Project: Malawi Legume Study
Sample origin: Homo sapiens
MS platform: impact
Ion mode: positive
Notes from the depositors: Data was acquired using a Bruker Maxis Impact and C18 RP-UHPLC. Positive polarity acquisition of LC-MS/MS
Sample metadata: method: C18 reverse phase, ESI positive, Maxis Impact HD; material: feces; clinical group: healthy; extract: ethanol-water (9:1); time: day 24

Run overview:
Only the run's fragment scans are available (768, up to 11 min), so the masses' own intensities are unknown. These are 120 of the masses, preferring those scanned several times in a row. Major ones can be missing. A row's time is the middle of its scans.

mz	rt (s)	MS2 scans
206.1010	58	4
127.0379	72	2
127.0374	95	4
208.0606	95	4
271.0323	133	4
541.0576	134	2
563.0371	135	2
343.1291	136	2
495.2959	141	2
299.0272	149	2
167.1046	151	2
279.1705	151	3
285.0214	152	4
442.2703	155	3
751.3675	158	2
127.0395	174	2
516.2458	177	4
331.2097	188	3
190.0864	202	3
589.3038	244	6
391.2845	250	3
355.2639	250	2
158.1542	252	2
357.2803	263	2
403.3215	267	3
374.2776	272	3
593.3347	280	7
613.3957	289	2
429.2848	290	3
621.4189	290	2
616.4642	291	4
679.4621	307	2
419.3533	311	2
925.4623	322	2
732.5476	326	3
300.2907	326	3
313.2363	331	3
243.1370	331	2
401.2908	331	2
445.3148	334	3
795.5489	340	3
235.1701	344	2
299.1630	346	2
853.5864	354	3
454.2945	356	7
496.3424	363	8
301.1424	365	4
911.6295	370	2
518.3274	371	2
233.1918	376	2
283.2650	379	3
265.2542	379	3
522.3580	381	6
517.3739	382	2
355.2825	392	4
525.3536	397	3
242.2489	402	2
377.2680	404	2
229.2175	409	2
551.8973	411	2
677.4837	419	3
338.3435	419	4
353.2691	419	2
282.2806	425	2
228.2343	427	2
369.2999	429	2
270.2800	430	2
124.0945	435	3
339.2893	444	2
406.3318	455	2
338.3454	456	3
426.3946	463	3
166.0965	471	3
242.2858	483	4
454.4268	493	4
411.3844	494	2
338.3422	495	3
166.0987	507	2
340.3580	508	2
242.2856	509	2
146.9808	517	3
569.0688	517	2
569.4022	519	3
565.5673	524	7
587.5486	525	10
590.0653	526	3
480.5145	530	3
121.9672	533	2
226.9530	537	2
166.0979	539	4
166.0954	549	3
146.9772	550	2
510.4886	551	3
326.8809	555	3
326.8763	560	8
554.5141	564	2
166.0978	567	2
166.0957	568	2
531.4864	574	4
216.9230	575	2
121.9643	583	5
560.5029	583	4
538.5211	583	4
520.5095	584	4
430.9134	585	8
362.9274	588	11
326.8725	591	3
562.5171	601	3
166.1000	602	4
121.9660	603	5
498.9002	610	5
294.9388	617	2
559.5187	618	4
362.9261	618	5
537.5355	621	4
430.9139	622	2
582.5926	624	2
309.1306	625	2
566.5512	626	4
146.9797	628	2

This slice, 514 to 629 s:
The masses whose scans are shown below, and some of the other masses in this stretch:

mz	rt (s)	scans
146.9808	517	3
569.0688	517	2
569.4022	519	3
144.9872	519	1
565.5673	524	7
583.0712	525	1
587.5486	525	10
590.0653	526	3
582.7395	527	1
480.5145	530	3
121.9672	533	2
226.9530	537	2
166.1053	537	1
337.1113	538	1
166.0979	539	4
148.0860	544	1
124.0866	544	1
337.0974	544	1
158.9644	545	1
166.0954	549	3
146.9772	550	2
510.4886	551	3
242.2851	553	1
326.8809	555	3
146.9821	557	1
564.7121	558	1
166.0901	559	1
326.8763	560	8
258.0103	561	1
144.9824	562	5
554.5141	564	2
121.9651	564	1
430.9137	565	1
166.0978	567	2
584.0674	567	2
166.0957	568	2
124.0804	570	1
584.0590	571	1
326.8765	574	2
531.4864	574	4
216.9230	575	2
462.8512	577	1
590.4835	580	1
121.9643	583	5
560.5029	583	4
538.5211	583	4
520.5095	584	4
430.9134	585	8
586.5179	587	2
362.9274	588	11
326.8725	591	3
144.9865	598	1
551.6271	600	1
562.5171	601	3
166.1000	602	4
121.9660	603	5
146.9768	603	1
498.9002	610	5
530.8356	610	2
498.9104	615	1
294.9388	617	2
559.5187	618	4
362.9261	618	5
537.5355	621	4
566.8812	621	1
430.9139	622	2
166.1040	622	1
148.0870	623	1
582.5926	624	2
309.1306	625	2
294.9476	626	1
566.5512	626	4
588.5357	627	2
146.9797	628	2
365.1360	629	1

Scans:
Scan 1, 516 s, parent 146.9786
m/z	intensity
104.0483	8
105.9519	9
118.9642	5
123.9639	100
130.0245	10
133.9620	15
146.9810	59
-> Reads as inorganic or metal-containing ion.

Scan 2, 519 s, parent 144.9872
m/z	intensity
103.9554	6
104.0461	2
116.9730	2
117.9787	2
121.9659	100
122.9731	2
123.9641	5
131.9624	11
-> Reads as inorganic or metal-containing ion.

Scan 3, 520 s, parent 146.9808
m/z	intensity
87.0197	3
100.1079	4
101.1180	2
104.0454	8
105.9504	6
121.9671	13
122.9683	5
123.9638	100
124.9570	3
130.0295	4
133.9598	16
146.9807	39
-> Reads as inorganic or metal-containing ion.

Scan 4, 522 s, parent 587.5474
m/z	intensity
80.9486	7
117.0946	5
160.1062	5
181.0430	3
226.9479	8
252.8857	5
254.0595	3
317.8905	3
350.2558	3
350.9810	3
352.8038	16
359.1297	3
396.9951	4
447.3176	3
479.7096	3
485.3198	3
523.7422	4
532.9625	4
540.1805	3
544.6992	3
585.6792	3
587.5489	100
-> Ion formula probably C36H72N2NaO2+. This ion alone may not settle the call.

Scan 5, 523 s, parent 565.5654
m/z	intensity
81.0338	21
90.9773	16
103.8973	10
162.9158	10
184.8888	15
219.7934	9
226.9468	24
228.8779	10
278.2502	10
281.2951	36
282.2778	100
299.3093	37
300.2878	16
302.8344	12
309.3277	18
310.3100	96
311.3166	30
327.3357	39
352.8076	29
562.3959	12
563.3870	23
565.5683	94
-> Ion formula probably C36H73N2O2+.
Peak formulas, by exact mass:
  565.5683 C36H73N2O2+ precursor
  327.3357 C20H43N2O+
  310.3100 C20H40NO+
  309.3277 C20H41N2+
  300.2878 C18H38NO2+
  282.2778 C18H36NO+
  281.2951 C18H37N2+
  278.2502 C18H32NO+
  81.0338 C5H5O+
Ranked candidates for C36H72N2O2 [M+H]+:
  N-[2-(hexadecanoylamino)ethyl]octadecanamide, CCCCCCCCCCCCCCCCCC(=O)NCCNC(=O)CCCCCCCCCCCCCCC: 37%
  N-[4-(hexadecanoylamino)butyl]hexadecanamide, CCCCCCCCCCCCCCCC(=O)NCCCCNC(=O)CCCCCCCCCCCCCCC: 6%
  none of these: 57%

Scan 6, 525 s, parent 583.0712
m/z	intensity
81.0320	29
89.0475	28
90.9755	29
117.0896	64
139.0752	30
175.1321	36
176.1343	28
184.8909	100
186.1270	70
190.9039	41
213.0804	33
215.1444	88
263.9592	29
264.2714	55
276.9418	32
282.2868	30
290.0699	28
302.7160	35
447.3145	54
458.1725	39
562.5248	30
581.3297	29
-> Reads as inorganic or metal-containing ion. A better scan would help confirm this.

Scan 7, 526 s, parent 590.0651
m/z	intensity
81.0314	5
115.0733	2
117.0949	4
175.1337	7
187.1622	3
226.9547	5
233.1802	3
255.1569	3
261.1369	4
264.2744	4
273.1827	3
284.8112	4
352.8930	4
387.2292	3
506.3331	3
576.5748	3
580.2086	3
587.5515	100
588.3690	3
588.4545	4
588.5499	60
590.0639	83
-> Reads as inorganic or metal-containing ion. A better scan would help confirm this.

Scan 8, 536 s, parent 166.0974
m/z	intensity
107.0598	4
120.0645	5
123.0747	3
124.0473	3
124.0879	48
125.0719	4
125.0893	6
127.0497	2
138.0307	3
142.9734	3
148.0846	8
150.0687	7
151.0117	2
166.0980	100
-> Ion formula probably C8H12N3O+. A better scan would help confirm this.
Peak formulas, by exact mass:
  166.0980 C8H12N3O+ precursor
  125.0719 C6H9N2O+ loss of C2H3N
  124.0879 C6H10N3+ loss of C2H2O
  107.0598 C6H7N2+ loss of C2H5NO

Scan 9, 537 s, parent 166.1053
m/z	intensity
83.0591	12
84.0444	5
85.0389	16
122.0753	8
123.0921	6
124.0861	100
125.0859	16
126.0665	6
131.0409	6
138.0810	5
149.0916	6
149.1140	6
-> Unknown.

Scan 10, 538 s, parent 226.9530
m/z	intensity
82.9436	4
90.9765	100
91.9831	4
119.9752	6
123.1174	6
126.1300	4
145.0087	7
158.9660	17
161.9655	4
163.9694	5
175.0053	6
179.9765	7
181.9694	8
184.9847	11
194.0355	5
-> Reads as salt cluster ion. A better scan would help confirm this.

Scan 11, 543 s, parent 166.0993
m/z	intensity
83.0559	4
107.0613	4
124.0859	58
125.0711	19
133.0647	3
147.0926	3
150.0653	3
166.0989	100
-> Ion formula C8H12N3O+; adduct and structure open.
Peak formulas, by exact mass:
  166.0989 C8H12N3O+ precursor
  150.0653 C7H8N3O+ loss of CH4
  125.0711 C6H9N2O+ loss of C2H3N
  124.0859 C6H10N3+ loss of C2H2O
  107.0613 C6H7N2+ loss of C2H5NO

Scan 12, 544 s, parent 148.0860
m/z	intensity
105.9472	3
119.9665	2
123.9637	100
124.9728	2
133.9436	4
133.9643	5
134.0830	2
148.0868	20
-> Ion formula probably C8H10N3+. This ion alone may not settle the call. Some main peaks are unassigned, so the spectrum may be mixed.

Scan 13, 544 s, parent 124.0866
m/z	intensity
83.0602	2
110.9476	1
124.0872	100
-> Ion formula C6H10N3+; adduct and structure open. A better scan would help confirm this.
Peak formulas, by exact mass:
  124.0872 C6H10N3+ precursor
  83.0602 C4H7N2+ loss of C2H3N

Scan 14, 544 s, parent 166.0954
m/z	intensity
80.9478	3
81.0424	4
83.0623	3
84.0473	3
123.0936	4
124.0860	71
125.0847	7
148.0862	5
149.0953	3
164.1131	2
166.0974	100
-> Likely formula C8H11N3O ([M+H]+, ion C8H12N3O+).
Peak formulas, by exact mass:
  166.0974 C8H12N3O+ precursor
  148.0862 C8H10N3+ loss of H2O
  124.0860 C6H10N3+ loss of C2H2O
Ranked candidates for C8H11N3O [M+H]+:
  CC(=O)Nc1ccc(C)c(N)n1 (in silico): 8%
  CC(=O)Nc1cc(C)cc(N)n1 (in silico): 4%
  CC(=O)Nc1nc(N)ccc1C (in silico): 3%
  none of these: 85%

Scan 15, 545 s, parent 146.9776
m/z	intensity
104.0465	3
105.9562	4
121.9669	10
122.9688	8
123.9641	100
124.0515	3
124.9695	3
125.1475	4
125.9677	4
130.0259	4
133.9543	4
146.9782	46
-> Reads as inorganic or metal-containing ion.

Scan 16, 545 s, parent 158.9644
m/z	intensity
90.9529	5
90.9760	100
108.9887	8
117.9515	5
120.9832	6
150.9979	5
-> Reads as salt cluster ion.

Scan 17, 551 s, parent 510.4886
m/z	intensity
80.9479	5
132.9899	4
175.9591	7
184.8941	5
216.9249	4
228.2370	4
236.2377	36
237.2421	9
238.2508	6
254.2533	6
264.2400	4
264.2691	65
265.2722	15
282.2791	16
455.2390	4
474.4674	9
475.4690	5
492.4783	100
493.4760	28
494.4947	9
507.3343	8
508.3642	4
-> Lipid: Cer 32:1;O2 (C32H63NO3, [M+H]+). Sum composition; the individual chains are not resolved.
Peak formulas, by exact mass:
  492.4783 C32H62NO2+ loss of H2O
  474.4674 C32H60NO+ loss of 2 H2O
  282.2791 C18H36NO+
  264.2691 C18H34N+
  236.2377 C16H30N+

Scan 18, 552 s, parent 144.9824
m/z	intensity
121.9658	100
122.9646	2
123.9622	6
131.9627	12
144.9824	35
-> Reads as inorganic or metal-containing ion.

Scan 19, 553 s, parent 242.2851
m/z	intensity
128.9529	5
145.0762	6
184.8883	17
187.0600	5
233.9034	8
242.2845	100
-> Ion formula probably C16H36N+.

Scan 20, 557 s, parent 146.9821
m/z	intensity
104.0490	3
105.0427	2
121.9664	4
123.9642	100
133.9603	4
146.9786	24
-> Reads as inorganic or metal-containing ion.

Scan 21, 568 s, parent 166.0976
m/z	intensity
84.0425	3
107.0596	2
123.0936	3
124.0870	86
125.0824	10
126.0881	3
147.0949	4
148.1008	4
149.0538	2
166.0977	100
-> Likely formula C8H11N3O ([M+H]+, ion C8H12N3O+). Class: Organonitrogen compounds.
Peak formulas, by exact mass:
  166.0977 C8H12N3O+ precursor
  124.0870 C6H10N3+ loss of C2H2O
Ranked candidates for C8H11N3O [M+H]+:
  N-(2,5-dimethylpyrimidin-4-yl)acetamide, CC(=O)Nc1nc(C)ncc1C (in silico): 8%
  N-(2,6-dimethylpyrimidin-4-yl)acetamide, CC(=O)Nc1cc(C)nc(C)n1 (in silico): 6%
  N-(4,6-dimethylpyrimidin-2-yl)acetamide, CC(=O)Nc1nc(C)cc(C)n1: 6%
  none of these: 80%

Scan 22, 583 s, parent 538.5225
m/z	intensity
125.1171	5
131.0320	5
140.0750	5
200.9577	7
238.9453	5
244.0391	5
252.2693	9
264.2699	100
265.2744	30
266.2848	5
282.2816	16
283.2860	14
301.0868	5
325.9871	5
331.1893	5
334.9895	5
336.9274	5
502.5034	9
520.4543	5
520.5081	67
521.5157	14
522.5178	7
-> ceramide; Cer 18:1;O2/16:0; C34H67NO3; [M+H]+. Double-bond positions are not determined.
Peak formulas, by exact mass:
  520.5081 C34H66NO2+ loss of H2O
  282.2816 C18H36NO+
  266.2848 C18H36N+
  264.2699 C18H34N+
  252.2693 C17H34N+

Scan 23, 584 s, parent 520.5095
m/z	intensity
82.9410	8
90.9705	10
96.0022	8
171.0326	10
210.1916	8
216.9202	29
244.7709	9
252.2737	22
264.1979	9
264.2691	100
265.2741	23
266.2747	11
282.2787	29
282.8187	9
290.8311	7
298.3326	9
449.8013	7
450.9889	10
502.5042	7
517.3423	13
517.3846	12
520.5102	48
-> Comes out with scan 22, and together they fit one molecule, C34H67NO3, as [M+H]+ there and [M+H-H2O]+ here. So this ion is probably C34H66NO2+.
Peak formulas, by exact mass:
  520.5102 C34H66NO2+ precursor
  282.2787 C18H36NO+
  264.2691 C18H34N+

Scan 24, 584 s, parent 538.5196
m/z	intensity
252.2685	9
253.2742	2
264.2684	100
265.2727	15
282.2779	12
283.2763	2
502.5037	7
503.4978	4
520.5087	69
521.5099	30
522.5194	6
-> Fragments are those of a ceramide. Mass fits Cer 18:1;O2/16:0, C34H67NO3, as [M+H]+. Double-bond positions are not determined.
Peak formulas, by exact mass:
  520.5087 C34H66NO2+ loss of H2O
  282.2779 C18H36NO+
  264.2684 C18H34N+
  252.2685 C17H34N+

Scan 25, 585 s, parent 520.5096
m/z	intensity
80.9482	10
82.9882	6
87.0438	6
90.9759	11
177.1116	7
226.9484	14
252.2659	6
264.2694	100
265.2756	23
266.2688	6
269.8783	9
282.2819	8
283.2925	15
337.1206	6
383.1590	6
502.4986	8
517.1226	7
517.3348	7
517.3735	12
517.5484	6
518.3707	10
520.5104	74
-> Elutes with scan 22, and the two masses fit one molecule, C34H67NO3, as [M+H]+ there and [M+H-H2O]+ here. So this ion is probably C34H66NO2+.
Peak formulas, by exact mass:
  520.5104 C34H66NO2+ precursor
  502.4986 C34H64NO+ loss of H2O
  264.2694 C18H34N+
  87.0438 C4H7O2+

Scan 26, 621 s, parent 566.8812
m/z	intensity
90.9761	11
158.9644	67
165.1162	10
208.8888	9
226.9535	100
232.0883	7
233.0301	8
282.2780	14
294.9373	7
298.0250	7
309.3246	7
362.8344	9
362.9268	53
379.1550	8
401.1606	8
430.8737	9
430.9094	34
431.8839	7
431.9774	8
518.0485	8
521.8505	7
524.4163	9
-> Reads as inorganic or metal-containing ion. A better scan would help confirm this.

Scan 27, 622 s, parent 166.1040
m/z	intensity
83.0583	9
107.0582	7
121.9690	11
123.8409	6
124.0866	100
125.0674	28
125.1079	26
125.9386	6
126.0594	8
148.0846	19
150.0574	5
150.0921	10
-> No annotation.

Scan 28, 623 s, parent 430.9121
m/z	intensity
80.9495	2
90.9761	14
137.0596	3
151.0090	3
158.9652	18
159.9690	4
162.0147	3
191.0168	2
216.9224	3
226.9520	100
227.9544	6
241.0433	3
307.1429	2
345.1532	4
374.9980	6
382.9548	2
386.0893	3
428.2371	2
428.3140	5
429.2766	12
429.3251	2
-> Reads as salt cluster ion.

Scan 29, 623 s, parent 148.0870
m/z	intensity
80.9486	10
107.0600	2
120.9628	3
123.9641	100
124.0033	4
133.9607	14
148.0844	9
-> Ion formula probably C8H10N3+. The call may need more than this one scan. Some main peaks are unassigned, so the spectrum may be mixed.

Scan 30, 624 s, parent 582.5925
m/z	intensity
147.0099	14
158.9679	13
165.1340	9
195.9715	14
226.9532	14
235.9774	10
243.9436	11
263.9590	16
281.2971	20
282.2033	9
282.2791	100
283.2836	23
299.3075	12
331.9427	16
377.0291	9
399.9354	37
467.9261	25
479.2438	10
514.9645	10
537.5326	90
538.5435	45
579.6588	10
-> Tentatively N-[2-(hexadecanoylamino)ethyl]octadecanamide, CCCCCCCCCCCCCCCCCC(=O)NCCNC(=O)CCCCCCCCCCCCCCC or a related isomer (C36H72N2O2, [M+NH4]+). A better scan would help confirm this.
Peak formulas, by exact mass:
  537.5326 C34H69N2O2+ loss of C2H7N
  299.3075 C18H39N2O+
  282.2791 C18H36NO+
  281.2971 C18H37N2+

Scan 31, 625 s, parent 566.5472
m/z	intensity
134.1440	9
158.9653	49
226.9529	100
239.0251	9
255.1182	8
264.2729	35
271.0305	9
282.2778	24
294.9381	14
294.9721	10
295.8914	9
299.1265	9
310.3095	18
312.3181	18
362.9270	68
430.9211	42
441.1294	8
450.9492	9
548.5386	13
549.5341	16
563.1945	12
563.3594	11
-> Ion formula C36H72NO3+; adduct and structure open. A better scan would help confirm this. Some main peaks are unassigned, so the spectrum may be mixed.

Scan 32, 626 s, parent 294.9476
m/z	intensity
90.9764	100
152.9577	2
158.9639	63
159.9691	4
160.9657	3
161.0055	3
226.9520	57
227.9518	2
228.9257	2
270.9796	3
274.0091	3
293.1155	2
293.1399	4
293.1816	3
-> Reads as inorganic or metal-containing ion.

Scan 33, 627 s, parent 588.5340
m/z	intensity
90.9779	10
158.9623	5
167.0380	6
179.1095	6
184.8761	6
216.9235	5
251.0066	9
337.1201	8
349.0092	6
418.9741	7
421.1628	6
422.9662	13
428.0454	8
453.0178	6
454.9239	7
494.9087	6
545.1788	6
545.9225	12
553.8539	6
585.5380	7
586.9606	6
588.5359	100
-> Ion formula probably C38H70NO3+. A better scan would help confirm this.

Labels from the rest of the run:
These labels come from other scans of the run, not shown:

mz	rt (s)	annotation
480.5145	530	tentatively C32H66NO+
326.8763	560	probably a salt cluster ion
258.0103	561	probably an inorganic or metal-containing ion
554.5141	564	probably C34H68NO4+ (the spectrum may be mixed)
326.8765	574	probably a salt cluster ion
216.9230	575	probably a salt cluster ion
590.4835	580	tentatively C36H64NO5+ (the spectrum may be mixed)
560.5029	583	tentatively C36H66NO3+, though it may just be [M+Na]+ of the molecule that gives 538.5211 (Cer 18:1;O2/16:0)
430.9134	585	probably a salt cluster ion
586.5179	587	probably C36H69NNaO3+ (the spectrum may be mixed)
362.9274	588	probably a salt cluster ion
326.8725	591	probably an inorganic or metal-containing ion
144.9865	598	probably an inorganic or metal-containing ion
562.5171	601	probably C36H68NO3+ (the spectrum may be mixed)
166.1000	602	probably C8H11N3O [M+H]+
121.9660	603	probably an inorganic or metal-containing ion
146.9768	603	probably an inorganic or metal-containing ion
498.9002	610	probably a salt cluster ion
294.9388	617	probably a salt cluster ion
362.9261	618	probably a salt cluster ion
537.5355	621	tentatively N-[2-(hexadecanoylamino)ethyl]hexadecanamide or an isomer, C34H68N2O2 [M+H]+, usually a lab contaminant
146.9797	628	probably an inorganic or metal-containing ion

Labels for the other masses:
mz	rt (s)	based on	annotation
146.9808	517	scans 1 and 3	probably an inorganic or metal-containing ion
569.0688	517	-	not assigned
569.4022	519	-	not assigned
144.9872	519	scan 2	probably an inorganic or metal-containing ion
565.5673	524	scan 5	tentatively C36H73N2O2+
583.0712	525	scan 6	probably an inorganic or metal-containing ion
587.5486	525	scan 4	tentatively C36H72N2NaO2+
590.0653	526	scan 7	probably an inorganic or metal-containing ion
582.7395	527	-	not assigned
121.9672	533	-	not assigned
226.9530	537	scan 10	probably a salt cluster ion
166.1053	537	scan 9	not assigned
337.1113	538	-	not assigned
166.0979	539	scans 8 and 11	tentatively C8H12N3O+
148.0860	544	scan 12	tentatively C8H10N3+ (the spectrum may be mixed)
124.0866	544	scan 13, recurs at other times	probably C6H10N3+ (perhaps background, or a peak's tail)
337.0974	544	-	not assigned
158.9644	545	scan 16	probably a salt cluster ion
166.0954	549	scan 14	probably C8H11N3O [M+H]+
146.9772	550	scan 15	probably an inorganic or metal-containing ion
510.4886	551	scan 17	Cer 32:1;O2, C32H63NO3 [M+H]+
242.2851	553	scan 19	tentatively C16H36N+
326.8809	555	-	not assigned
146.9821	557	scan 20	probably an inorganic or metal-containing ion
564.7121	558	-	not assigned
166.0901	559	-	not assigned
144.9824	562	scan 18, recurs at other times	probably an inorganic or metal-containing ion (perhaps background, or a peak's tail)
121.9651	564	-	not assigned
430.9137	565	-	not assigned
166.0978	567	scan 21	probably C8H11N3O [M+H]+
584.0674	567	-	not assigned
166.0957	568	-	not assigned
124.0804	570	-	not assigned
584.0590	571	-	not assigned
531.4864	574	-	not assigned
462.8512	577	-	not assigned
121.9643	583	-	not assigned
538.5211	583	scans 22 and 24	Cer 18:1;O2/16:0, C34H67NO3 [M+H]+
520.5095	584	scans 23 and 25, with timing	probably [M+H-H2O]+ of the molecule that gives 538.5211 (Cer 18:1;O2/16:0)
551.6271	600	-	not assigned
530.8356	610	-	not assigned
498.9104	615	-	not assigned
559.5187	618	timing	probably [M+Na]+ of the molecule that gives 537.5355 (tentatively N-[2-(hexadecanoylamino)ethyl]hexadecanamide or an isomer), usually a lab contaminant
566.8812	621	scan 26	probably an inorganic or metal-containing ion
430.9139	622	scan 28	probably a salt cluster ion
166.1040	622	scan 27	not assigned
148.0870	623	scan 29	tentatively C8H10N3+ (the spectrum may be mixed)
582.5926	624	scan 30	tentatively N-[2-(hexadecanoylamino)ethyl]octadecanamide or an isomer, C36H72N2O2 [M+NH4]+, usually a lab contaminant
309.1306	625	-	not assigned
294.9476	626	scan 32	probably an inorganic or metal-containing ion
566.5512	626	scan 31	probably C36H72NO3+ (the spectrum may be mixed)
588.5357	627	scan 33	tentatively C38H70NO3+
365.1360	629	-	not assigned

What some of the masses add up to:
- At 583 s, 2 masses probably come from one molecule, Cer 18:1;O2/16:0 (C34H67NO3): 538.5211 [M+H]+ and 520.5095 [M+H-H2O]+.
- At 621 s, 2 masses probably come from one molecule, tentatively N-[2-(hexadecanoylamino)ethyl]hexadecanamide or an isomer (C34H68N2O2), usually a lab contaminant: 537.5355 [M+H]+ and 559.5187 [M+Na]+.